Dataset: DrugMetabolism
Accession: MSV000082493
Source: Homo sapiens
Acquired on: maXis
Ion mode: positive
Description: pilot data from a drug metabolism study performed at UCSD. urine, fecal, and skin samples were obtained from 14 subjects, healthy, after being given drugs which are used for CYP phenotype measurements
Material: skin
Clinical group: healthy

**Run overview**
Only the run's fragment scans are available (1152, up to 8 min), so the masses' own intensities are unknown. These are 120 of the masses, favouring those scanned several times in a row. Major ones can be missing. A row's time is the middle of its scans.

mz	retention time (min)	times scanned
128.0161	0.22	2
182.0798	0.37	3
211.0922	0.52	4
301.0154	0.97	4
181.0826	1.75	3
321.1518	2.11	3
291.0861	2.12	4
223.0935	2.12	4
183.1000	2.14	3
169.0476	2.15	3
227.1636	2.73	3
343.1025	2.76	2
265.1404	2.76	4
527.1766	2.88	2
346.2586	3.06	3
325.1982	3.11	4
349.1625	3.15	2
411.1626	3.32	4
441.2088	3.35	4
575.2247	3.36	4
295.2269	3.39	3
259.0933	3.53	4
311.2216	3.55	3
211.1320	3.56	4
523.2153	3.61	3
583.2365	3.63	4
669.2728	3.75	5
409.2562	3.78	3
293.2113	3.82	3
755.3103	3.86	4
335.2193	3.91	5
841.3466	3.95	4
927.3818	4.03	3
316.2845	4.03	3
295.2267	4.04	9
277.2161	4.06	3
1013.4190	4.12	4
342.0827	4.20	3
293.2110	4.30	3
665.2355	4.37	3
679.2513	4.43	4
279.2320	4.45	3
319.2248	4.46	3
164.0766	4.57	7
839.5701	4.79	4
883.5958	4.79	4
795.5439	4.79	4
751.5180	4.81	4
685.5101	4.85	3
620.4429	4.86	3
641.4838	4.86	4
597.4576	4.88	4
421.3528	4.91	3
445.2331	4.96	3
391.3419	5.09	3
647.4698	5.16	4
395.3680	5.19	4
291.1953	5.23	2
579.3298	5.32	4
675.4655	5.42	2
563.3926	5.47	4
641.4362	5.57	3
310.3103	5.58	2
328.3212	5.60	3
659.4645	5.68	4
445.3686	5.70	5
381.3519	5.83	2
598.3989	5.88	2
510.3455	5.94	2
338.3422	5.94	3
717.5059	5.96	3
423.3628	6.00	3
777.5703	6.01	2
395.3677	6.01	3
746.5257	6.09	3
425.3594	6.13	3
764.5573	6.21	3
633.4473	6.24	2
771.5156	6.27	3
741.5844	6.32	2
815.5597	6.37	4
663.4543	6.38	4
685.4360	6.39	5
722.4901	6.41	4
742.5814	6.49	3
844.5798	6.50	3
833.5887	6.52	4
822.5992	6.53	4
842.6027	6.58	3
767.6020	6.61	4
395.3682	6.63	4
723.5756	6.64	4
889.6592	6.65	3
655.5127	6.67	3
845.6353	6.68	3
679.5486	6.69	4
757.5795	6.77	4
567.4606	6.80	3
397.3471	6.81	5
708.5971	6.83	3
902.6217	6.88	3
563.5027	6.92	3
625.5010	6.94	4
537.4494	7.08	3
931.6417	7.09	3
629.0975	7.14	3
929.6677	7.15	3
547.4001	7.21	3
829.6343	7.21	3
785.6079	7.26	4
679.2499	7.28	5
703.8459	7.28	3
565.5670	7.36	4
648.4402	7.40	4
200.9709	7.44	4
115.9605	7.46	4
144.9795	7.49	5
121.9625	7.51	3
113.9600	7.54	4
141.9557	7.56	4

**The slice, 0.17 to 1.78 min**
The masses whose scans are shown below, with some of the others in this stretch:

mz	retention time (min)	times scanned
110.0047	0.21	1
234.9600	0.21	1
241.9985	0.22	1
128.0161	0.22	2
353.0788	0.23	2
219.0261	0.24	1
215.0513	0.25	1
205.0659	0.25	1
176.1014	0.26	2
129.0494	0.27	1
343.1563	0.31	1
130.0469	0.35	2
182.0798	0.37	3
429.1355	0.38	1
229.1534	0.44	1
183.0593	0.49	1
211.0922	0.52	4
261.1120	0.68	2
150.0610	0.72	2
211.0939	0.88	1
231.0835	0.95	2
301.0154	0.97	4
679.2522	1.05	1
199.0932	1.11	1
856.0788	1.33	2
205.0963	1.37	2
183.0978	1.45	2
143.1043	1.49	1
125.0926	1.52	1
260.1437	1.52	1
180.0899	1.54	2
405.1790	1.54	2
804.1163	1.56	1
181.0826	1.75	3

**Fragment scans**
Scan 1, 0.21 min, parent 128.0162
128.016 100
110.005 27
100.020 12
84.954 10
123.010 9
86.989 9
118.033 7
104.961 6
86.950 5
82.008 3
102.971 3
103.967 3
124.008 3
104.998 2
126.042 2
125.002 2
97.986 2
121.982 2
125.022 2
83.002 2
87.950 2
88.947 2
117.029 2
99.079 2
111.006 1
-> Composition C5H6NOS+; not identified further. This scan alone may not settle the call.

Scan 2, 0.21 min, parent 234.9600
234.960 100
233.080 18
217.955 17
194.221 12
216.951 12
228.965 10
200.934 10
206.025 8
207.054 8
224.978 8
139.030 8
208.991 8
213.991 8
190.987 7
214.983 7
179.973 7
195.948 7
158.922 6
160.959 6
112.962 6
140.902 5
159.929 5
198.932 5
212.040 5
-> Tentative composition C7H8BrO4+. This scan alone may not settle the call.

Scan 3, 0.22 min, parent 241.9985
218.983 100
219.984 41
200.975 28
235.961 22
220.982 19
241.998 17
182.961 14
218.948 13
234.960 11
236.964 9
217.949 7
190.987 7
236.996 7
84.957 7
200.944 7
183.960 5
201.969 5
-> Likely inorganic or metal-containing ion.

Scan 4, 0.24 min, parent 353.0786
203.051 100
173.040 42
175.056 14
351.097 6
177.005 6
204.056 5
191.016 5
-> Tentative formulas, best first: C15H17N2O6S+ 0.13.

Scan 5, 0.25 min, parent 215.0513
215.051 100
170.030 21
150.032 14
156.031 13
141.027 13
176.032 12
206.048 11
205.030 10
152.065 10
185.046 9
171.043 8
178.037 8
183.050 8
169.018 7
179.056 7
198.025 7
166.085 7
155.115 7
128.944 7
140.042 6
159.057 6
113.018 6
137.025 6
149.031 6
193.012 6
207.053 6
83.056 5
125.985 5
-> Losses from the precursor: NH3 to 198.025, CH3NO to 170.030. Fragments with one fitting formula: 141.027 C5H5N2O3+.

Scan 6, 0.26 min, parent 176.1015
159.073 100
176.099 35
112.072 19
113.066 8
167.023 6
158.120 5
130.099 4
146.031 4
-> Composition C6H14N3O3+; not identified further. This scan alone may not settle the call.

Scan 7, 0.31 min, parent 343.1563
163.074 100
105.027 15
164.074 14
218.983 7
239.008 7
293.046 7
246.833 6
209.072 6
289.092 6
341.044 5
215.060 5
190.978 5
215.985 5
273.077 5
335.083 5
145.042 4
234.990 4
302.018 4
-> Likely Di(propylene glycol) dibenzoate, CC(COCC(C)OC(=O)c1ccccc1)OC(=O)c1ccccc1 (C20H22O5, [M+H]+). This scan alone may not settle the call.
Annotated peaks: 163.074: C10H11O2+ (*CC(C)OC(=O)c1ccccc1); 273.077: C15H13O5+ loss of C5H10
Ranked candidates for C20H22O5 [M+H]+: 0.77 Di(propylene glycol) dibenzoate, CC(COCC(C)OC(=O)c1ccccc1)OC(=O)c1ccccc1; 0.03 2-(2-benzoyloxypropoxy)propyl benzoate, CC(COC(=O)c1ccccc1)OCC(C)OC(=O)c1ccccc1; 0.20 something else

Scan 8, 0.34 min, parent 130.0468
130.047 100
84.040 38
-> Composition C3H9NNaO3+; not identified further. This scan alone may not settle the call.

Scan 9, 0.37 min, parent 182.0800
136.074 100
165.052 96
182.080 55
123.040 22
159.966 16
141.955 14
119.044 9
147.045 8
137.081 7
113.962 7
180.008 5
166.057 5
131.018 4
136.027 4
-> Best structure, with high confidence: Tyrosine, NC(Cc1ccc(O)cc1)C(=O)O (C9H11NO3, [M+H]+). Likely class: Carboxylic acids and derivatives. This scan alone may not settle the call.
Annotated peaks: 136.074: C8H10NO+ tyrosine immonium; 147.045: C9H7O2+ loss of H2O + NH3; 165.052: C9H9O3+ loss of NH3; 182.080: precursor
Ranked candidates for C9H11NO3 [M+H]+: 0.91 Tyrosine, NC(Cc1ccc(O)cc1)C(=O)O; 0.09 something else

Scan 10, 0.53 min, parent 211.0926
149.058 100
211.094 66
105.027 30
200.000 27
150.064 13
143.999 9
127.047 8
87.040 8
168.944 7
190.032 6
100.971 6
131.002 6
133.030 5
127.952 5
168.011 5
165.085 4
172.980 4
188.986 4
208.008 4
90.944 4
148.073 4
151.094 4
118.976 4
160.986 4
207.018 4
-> Tentative composition C9H16NaO4+. This scan alone may not settle the call.

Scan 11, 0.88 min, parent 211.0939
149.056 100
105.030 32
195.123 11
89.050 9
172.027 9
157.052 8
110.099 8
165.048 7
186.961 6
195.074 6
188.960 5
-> Composition C11H15O4+; not identified further. This scan alone may not settle the call. Much of the strong signal is not assigned to this ion.

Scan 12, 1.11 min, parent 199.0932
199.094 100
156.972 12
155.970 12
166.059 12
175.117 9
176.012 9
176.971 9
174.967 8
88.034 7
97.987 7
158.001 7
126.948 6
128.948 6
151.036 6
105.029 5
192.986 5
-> Tentative composition C8H16NaO4+. Another ion of the same compound would help confirm this.

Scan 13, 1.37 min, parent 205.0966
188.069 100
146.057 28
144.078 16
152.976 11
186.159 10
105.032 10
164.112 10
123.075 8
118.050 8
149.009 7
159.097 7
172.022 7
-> Likely formula C11H12N2O2 ([M+H]+, ion C11H13N2O2+).
Annotated peaks: 105.032: C7H5O+; 188.069: C11H10NO2+ loss of NH3
Ranked candidates for C11H12N2O2 [M+H]+: 0.13 2-(1H-indol-3-ylmethylamino)acetic acid, O=C(O)CNCc1c[nH]c2ccccc12; 0.11 Tryptophan, NC(Cc1c[nH]c2ccccc12)C(=O)O; 0.76 something else

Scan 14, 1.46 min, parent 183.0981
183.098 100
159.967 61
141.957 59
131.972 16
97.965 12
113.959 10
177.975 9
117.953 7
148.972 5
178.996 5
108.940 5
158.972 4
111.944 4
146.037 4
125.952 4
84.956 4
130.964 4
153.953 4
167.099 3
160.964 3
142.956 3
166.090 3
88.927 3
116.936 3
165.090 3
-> Likely inorganic or metal-containing ion.

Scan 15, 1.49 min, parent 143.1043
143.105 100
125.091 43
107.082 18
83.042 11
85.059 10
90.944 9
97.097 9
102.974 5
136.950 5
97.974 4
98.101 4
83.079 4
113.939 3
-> Tentative composition C6H16NaO2+. Another ion of the same compound would help confirm this.

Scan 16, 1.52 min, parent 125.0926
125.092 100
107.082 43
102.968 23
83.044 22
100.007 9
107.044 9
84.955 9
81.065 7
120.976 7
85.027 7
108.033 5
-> Tentative composition C6H14NaO+. This scan alone may not settle the call.

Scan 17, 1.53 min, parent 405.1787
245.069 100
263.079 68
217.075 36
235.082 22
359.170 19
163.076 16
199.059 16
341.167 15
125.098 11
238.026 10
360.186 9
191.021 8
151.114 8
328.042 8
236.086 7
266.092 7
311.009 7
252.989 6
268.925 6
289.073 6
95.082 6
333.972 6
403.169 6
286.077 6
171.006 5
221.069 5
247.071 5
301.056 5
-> Tentative composition C24H25N2O4+. This scan alone may not settle the call.
Annotated peaks: 163.076: C10H11O2+; 217.075: C15H9N2+; 221.069: C14H9N2O+; 245.069: C16H9N2O+; 263.079: C16H11N2O2+

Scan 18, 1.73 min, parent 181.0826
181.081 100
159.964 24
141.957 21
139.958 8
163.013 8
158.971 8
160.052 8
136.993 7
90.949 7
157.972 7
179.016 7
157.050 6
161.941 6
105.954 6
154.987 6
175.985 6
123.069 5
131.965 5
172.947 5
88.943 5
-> Likely inorganic or metal-containing ion. This scan alone may not settle the call.

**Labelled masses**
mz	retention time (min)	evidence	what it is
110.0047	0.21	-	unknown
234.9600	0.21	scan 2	tentatively C7H8BrO4+
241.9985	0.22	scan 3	probably an inorganic or metal-containing ion
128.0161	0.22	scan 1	probably C5H6NOS+
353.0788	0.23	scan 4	unknown
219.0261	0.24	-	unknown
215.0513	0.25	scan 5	unknown
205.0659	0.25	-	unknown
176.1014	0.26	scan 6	probably C6H14N3O3+
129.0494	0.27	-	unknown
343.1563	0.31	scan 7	likely Di(propylene glycol) dibenzoate, C20H22O5 [M+H]+, usually a lab contaminant
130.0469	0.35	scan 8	probably C3H9NNaO3+
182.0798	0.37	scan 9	likely Tyrosine, C9H11NO3 [M+H]+
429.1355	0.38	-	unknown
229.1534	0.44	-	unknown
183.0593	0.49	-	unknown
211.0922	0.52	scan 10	tentatively C9H16NaO4+
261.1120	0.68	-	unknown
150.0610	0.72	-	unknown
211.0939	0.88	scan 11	probably C11H15O4+ (the spectrum may be mixed)
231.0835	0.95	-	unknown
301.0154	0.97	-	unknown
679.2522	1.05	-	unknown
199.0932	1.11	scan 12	tentatively C8H16NaO4+
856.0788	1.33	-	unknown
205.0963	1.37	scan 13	probably C11H12N2O2 [M+H]+
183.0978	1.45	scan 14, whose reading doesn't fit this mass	unknown
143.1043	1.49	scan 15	tentatively C6H16NaO2+
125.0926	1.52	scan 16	tentatively C6H14NaO+
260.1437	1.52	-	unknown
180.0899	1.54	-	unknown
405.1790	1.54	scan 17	tentatively C24H25N2O4+
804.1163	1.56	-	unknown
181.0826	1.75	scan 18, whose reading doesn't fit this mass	unknown